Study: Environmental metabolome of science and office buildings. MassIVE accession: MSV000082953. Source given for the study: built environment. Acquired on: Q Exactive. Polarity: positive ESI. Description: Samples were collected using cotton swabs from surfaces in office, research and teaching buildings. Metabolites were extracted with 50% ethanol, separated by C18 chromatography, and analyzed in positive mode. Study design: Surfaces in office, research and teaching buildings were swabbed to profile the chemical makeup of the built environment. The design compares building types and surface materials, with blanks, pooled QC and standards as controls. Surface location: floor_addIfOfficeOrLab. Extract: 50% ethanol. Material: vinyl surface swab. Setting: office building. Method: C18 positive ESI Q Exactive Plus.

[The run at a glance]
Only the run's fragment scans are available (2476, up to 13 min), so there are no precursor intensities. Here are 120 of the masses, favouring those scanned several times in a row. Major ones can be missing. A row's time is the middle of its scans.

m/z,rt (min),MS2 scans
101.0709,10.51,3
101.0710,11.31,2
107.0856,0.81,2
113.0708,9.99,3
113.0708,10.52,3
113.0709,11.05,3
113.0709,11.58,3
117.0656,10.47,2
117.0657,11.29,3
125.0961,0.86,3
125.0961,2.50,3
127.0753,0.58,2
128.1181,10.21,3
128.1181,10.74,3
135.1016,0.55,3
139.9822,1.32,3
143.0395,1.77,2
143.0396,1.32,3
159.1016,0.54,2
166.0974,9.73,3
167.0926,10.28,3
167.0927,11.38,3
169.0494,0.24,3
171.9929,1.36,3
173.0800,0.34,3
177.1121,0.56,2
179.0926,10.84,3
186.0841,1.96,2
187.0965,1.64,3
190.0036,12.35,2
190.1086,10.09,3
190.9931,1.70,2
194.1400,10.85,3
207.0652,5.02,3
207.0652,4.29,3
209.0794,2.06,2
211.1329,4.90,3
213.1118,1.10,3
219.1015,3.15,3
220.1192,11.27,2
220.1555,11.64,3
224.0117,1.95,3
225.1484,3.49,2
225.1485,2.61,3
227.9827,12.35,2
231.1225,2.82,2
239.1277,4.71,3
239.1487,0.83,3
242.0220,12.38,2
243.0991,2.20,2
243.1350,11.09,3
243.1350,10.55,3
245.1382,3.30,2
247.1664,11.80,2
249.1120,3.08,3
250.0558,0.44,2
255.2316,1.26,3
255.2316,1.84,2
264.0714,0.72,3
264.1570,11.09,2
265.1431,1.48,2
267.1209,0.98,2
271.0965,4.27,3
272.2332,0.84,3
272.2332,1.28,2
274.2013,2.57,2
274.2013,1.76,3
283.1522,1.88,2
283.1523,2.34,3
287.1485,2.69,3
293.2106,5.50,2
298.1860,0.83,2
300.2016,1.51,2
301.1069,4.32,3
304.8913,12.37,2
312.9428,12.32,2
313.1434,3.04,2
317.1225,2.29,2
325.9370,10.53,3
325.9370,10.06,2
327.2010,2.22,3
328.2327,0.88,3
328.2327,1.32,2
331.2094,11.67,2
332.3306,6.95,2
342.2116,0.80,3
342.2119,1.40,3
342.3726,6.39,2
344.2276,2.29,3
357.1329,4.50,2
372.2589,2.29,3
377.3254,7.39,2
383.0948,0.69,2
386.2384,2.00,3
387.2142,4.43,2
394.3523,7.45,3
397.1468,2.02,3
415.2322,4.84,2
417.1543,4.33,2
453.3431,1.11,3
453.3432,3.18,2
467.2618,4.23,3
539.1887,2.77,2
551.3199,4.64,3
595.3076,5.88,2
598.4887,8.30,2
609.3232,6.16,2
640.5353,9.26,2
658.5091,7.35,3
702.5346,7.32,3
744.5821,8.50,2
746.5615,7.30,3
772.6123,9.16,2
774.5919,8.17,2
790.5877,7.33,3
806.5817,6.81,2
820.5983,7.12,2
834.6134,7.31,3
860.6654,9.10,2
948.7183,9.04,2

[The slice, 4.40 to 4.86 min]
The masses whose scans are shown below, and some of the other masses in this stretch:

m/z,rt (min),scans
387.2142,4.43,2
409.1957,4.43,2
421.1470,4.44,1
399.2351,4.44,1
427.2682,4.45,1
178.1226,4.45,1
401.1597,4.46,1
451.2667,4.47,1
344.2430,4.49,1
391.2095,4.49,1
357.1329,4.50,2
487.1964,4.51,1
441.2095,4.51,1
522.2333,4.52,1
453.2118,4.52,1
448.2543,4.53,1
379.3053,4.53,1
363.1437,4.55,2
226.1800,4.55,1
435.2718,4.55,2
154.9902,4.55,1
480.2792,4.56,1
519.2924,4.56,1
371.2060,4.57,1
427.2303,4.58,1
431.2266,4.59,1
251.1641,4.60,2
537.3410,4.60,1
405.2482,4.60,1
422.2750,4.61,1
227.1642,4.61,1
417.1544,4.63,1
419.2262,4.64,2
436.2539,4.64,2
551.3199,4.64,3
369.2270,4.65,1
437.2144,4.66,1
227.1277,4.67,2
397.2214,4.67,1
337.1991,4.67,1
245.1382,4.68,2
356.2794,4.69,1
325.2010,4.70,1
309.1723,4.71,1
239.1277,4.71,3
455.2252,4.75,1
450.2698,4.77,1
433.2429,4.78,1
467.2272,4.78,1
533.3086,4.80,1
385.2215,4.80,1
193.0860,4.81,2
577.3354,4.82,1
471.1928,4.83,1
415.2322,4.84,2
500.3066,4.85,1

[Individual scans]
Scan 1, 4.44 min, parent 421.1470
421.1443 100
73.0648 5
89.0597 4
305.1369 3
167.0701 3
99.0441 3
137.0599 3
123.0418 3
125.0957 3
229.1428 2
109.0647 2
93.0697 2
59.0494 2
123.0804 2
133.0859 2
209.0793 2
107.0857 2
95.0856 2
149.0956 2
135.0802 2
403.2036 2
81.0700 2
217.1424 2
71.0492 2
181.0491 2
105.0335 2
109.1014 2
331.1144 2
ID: Ion C19H26NaO9+, likely [M+Na]+ of C19H26O9; structure open.

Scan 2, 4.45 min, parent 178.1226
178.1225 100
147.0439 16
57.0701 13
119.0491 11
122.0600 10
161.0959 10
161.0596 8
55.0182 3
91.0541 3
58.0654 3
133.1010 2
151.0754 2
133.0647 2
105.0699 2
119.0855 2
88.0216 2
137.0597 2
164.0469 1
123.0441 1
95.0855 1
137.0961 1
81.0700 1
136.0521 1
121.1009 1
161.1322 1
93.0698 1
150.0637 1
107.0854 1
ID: Precursor loses NH3 to 161.0959, CH3NO to 133.1010, C4H8 to 122.0600, C3H9N to 119.0491. Assigned ions: 122.0600 C7H8NO+, 119.0491 C8H7O+, 57.0701 C4H9+. Ion C11H16NO+, likely [M+H]+ of C11H15NO; structure open.
Possible structures for C11H15NO [M+H]+ (probability): 4-tert-butylbenzamide, CC(C)(C)c1ccc(C(N)=O)cc1, p=0.38 | something else, p=0.62

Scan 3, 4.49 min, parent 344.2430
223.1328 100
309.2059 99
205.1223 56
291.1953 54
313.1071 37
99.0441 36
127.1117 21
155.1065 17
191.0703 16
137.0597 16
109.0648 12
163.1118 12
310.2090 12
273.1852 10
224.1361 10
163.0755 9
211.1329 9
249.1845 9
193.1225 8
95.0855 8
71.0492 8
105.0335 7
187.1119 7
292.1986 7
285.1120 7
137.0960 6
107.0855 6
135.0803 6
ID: Precursor loses H2O + NH3 to 309.2059. Assigned ions: 309.2059 C18H29O4+, 291.1953 C18H27O3+, 99.0441 C5H7O2+. Ion C18H34NO5+, likely [M+NH4]+ of C18H30O5; structure open.

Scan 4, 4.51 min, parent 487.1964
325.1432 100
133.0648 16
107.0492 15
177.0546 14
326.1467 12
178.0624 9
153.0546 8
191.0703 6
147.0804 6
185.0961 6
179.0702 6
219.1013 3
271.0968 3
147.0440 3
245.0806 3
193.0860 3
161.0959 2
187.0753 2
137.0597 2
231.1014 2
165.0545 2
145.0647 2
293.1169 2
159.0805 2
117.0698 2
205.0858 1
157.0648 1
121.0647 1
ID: Precursor loses C6H10O5 to 325.1432. Tentative formulas, best first: C26H31O9+ 0.89. Under C26H31O9+: assigned product ions: 325.1432 C20H21O4+, 177.0546 C10H9O3+, 133.0648 C9H9O+, 107.0492 C7H7O+. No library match.

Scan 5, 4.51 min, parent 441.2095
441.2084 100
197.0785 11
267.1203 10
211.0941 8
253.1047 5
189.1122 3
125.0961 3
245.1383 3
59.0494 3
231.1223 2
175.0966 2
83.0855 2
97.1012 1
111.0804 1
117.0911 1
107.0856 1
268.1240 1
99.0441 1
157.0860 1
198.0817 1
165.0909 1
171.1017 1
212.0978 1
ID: Assigned product ions: 267.1203 C12H20NaO5+, 253.1047 C11H18NaO5+, 211.0941 C9H16NaO4+, 197.0785 C8H14NaO4+, 189.1122 C9H17O4+, 125.0961 C8H13O+. Best ion formula, uncertain: C20H34NaO9+.

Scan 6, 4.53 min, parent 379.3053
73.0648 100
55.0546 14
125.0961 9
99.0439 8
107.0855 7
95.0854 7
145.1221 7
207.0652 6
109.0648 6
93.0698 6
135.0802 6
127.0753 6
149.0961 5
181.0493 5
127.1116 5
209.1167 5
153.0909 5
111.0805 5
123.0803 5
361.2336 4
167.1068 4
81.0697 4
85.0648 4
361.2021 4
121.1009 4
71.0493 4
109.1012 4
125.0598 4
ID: Peaks explained: 125.0961 C8H13O+, 107.0855 C8H11+, 99.0439 C5H7O2+, 95.0854 C7H11+, 73.0648 C4H9O+, 55.0546 C4H7+. Best ion formula, uncertain: C20H43O6+.
Possible structures for C20H42O6 [M+H]+ (probability): 4-[4-[4-[4-(4-hydroxybutoxy)butoxy]butoxy]butoxy]butan-1-ol, OCCCCOCCCCOCCCCOCCCCOCCCCO, p=0.35 | something else, p=0.65

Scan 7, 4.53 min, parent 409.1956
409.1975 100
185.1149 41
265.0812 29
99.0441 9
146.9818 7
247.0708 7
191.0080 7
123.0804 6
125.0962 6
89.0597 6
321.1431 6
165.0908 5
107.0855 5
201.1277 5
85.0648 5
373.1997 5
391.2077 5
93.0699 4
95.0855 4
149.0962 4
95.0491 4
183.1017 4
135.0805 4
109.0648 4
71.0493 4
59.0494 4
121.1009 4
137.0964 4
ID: Fragment formulas: 265.0812 C8H19NaO6P+, 185.1149 C8H18NaO3+, 99.0441 C5H7O2+. Ion C16H35NaO8P+, likely [M+Na]+ of C16H35O8P; structure open.
Possible structures for C16H35O8P [M+Na]+ (probability): bis[2-(2-butoxyethoxy)ethyl] hydrogen phosphate, CCCCOCCOCCOP(=O)(O)OCCOCCOCCCC, p=0.38 | bis(2-hexylperoxyethyl) hydrogen phosphate, CCCCCCOOCCOP(=O)(O)OCCOOCCCCCC, p=0.04 | something else, p=0.58

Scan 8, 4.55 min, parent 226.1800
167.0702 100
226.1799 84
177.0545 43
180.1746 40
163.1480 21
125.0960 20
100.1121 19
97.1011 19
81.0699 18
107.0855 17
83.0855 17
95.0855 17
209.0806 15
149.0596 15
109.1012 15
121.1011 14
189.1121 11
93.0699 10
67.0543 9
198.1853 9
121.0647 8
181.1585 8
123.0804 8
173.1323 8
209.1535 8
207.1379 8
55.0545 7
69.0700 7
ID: Precursor loses CH2O2 to 180.1746. Best ion formula, uncertain: C13H24NO2+.

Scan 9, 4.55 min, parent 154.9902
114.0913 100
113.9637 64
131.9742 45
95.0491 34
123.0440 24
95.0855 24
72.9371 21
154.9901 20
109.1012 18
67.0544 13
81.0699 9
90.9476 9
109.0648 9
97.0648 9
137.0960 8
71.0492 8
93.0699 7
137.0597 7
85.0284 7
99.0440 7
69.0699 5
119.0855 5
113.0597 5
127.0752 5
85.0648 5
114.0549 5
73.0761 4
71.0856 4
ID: Reads as iron adduct ion (FeC4H7N2O+). A better scan would help confirm this.

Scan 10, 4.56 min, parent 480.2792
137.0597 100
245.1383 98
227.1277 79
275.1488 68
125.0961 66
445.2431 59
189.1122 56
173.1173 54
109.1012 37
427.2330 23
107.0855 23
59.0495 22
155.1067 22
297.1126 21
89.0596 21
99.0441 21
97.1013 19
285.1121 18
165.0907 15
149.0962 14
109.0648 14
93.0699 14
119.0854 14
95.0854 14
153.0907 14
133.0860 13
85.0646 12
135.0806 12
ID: Precursor loses H2O + NH3 to 445.2431. Fragment formulas: 275.1488 C13H23O6+, 245.1383 C12H21O5+, 227.1277 C12H19O4+, 137.0597 C8H9O2+. Best ion formula, uncertain: C22H42NO10+.

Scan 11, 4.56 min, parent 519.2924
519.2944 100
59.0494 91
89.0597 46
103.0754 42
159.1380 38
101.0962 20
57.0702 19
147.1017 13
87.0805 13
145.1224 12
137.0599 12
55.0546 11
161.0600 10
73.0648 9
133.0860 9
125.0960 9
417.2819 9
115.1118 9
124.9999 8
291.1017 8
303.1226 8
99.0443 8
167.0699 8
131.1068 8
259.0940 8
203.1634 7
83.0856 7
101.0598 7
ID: Ion C27H44NaO8+, likely [M+Na]+ of C27H44O8; structure open. A better scan would help confirm this.

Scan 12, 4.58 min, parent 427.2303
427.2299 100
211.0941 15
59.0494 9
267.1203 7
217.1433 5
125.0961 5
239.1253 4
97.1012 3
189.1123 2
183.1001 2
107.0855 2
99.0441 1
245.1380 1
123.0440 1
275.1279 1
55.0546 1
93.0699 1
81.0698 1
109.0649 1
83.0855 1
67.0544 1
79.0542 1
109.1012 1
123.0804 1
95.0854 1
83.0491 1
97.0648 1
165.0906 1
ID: Assigned product ions: 267.1203 C12H20NaO5+, 217.1433 C11H21O4+, 211.0941 C9H16NaO4+, 59.0494 C3H7O+. Best ion formula, uncertain: C20H36NaO8+.

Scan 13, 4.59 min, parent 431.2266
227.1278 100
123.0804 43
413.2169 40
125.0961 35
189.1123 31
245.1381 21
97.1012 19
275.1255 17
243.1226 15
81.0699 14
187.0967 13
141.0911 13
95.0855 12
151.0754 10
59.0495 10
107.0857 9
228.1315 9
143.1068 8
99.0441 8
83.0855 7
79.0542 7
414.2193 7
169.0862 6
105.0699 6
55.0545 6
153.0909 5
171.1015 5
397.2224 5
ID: Precursor loses H2O to 413.2169. Peaks explained: 227.1278 C12H19O4+, 123.0804 C8H11O+. Best ion formula, uncertain: C21H35O9+.

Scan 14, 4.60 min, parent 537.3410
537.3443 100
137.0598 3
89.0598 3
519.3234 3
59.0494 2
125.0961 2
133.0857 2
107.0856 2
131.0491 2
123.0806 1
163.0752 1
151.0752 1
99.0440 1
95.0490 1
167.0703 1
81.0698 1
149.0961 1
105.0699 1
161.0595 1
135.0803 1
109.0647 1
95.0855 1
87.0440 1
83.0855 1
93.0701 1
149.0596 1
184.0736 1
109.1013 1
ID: Small ions: 137.0598 C8H9O2+, 133.0857 C6H13O3+, 125.0961 C8H13O+, 89.0598 C4H9O2+, 59.0494 C3H7O+. Often a marker: 133.0857 (polyethylene glycol unit), 89.0598 (polyethylene glycol unit); isomers are possible. No confident formula. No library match.

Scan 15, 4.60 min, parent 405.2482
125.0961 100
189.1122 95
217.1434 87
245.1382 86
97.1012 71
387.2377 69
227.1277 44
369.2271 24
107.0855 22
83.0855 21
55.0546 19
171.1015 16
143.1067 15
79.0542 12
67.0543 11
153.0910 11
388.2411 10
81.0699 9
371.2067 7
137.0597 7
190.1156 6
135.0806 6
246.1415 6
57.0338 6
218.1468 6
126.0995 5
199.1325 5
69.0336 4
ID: Precursor loses H2O to 387.2377, 2 H2O to 369.2271. Assigned ions: 387.2377 C20H35O7+, 245.1382 C12H21O5+, 217.1434 C11H21O4+, 189.1122 C9H17O4+, 125.0961 C8H13O+, 97.1012 C7H13+. Best ion formula, uncertain: C20H37O8+.

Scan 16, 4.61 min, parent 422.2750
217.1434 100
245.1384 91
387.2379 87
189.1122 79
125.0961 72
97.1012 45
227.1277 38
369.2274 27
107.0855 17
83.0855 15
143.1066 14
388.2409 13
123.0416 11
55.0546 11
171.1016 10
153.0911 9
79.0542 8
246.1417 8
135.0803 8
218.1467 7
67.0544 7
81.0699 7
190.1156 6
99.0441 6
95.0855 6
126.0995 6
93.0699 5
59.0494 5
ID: Precursor loses H2O + NH3 to 387.2379. Fragments: 387.2379 C20H35O7+, 245.1384 C12H21O5+, 217.1434 C11H21O4+, 189.1122 C9H17O4+, 125.0961 C8H13O+, 97.1012 C7H13+. Best ion formula, uncertain: C20H40NO8+.

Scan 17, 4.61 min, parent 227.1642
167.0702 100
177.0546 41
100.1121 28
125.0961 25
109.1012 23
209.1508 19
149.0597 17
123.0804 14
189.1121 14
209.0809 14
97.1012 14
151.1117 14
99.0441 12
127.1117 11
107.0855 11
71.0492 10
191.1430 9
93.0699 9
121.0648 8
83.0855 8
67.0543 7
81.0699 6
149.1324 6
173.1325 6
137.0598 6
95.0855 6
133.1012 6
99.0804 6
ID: Peaks explained: 125.0961 C8H13O+, 123.0804 C8H11O+, 109.1012 C8H13+. Ion C13H23O3+, likely [M+H]+ of C13H22O3; structure open.

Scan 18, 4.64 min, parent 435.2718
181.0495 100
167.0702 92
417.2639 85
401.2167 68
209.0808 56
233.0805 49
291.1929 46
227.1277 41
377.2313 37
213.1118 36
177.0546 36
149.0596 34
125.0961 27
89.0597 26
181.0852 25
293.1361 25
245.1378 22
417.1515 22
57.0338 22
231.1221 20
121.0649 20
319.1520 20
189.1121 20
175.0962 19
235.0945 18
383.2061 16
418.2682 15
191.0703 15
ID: Small ions: 167.0702 C9H11O3+, 125.0961 C8H13O+, 121.0649 C8H9O+, 89.0597 C4H9O2+, 57.0338 C3H5O+. Often a marker: 89.0597 (polyethylene glycol unit); isomers are possible. No confident formula. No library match.

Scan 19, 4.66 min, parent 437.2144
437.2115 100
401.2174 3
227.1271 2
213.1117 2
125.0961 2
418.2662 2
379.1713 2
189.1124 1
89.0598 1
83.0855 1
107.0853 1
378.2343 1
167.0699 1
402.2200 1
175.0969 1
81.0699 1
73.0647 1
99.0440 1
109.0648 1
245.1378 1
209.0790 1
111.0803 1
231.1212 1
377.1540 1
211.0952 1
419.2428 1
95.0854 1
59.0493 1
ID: Small ions: 125.0961 C8H13O+, 107.0853 C8H11+, 89.0598 C4H9O2+, 83.0855 C6H11+, 81.0699 C6H9+. Often a marker: 89.0598 (polyethylene glycol unit); isomers are possible. Tentative formulas, best first: C21H34NaO8+ 0.28. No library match.

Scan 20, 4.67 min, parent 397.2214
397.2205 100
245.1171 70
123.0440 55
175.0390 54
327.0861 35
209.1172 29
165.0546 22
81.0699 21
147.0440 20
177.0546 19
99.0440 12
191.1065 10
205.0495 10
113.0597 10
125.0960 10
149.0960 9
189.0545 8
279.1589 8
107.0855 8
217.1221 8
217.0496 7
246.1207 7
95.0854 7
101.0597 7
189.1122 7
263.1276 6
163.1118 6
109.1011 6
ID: Small ions: 125.0960 C8H13O+, 123.0440 C7H7O2+, 113.0597 C6H9O2+, 99.0440 C5H7O2+, 81.0699 C6H9+. Tentative formulas, best first: C21H33O7+ 0.47. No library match.

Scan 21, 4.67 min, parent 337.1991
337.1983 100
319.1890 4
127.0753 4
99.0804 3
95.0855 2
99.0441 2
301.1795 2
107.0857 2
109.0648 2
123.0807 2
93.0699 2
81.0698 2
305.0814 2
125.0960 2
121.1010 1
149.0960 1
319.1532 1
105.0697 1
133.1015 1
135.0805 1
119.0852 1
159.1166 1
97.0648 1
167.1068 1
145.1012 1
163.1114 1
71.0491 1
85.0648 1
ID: Precursor loses H2O to 319.1890. Small ions: 127.0753 C7H11O2+, 107.0857 C8H11+, 99.0804 C6H11O+, 99.0441 C5H7O2+, 95.0855 C7H11+. No confident formula. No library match.

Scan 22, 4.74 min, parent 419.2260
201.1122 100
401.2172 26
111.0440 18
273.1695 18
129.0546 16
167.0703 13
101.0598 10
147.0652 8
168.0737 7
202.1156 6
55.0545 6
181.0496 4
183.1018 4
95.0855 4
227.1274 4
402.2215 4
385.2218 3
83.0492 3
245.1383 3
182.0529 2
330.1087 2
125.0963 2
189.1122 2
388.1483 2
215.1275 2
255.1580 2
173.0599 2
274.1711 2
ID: Peaks explained: 401.2172 C20H33O8+, 201.1122 C10H17O4+. Likely (AA-BD)2 linear, O=C(O)CCCCC(=O)OCCCCOC(=O)CCCCC(=O)OCCCCO or a close isomer (C20H34O9, [M+H]+).
Possible structures for C20H34O9 [M+H]+ (probability): (AA-BD)2 linear, O=C(O)CCCCC(=O)OCCCCOC(=O)CCCCC(=O)OCCCCO, p=0.18 | something else, p=0.82

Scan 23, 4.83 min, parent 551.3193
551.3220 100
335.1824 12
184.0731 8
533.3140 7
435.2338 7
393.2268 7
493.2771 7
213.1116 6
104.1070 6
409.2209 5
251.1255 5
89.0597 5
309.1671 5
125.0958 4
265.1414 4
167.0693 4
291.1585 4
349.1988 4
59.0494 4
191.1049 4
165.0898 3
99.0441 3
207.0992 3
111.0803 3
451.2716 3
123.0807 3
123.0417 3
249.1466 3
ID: Small ions: 125.0958 C8H13O+, 104.1070 C5H14NO+, 99.0441 C5H7O2+, 89.0597 C4H9O2+, 59.0494 C3H7O+. Often a marker: 104.1070 (choline), 89.0597 (polyethylene glycol unit); isomers are possible. No confident formula. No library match.

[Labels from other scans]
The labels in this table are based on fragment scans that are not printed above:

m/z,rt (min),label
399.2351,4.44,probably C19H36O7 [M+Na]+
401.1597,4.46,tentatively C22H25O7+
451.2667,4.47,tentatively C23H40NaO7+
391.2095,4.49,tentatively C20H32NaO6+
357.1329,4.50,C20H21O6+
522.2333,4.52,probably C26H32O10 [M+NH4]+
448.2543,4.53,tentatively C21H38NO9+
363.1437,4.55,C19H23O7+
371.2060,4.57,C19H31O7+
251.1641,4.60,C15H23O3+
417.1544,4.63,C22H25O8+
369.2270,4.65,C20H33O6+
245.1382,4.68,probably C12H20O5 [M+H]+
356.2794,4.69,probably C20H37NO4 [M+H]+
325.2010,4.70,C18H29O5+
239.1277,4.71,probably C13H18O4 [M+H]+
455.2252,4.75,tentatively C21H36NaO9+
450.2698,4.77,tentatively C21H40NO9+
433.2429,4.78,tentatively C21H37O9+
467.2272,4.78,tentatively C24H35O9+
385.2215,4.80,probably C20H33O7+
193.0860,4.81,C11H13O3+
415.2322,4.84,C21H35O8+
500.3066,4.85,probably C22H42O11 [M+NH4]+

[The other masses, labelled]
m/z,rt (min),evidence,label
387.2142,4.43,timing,probably [M+H]+ of the molecule that gives 409.1957 (C16H35O8P)
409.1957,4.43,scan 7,probably C16H35O8P [M+Na]+
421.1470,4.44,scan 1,probably C19H26O9 [M+Na]+
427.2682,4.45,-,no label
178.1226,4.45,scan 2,probably C11H15NO [M+H]+
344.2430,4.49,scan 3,probably C18H30O5 [M+NH4]+
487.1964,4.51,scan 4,no label
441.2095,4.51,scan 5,tentatively C20H34NaO9+
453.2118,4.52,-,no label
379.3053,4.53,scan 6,tentatively C20H43O6+
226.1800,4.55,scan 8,tentatively C13H24NO2+
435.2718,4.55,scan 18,no label
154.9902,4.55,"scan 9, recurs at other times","probably an iron adduct ion (perhaps background, or a peak's tail)"
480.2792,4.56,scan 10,tentatively C22H42NO10+
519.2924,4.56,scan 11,probably C27H44O8 [M+Na]+
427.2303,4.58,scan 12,tentatively C20H36NaO8+
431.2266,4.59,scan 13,tentatively C21H35O9+
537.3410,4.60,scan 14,no label
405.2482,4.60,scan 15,tentatively C20H37O8+
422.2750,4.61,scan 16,tentatively C20H40NO8+
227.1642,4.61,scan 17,probably C13H22O3 [M+H]+
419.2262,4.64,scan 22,"likely (AA-BD)2 linear or an isomer, C20H34O9 [M+H]+, usually a lab contaminant"
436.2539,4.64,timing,"probably [M+NH4]+ of the molecule that gives 419.2262 (likely (AA-BD)2 linear or an isomer), usually a lab contaminant"
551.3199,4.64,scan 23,no label
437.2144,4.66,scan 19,no label
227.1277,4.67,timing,probably [M+H-H2O]+ of the molecule that gives 245.1382 (C12H20O5)
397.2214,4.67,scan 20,no label
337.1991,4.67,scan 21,no label
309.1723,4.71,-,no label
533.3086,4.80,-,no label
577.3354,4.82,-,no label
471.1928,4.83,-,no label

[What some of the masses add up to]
- At 4.43 min, 2 masses probably come from one molecule, C16H35O8P: 409.1957 [M+Na]+ and 387.2142 [M+H]+.
- At 4.64 min, 2 masses probably come from one molecule, likely (AA-BD)2 linear or an isomer (C20H34O9), usually a lab contaminant: 419.2262 [M+H]+ and 436.2539 [M+NH4]+.
- At 4.68 min, 2 masses probably come from one molecule, C12H20O5: 245.1382 [M+H]+ and 227.1277 [M+H-H2O]+.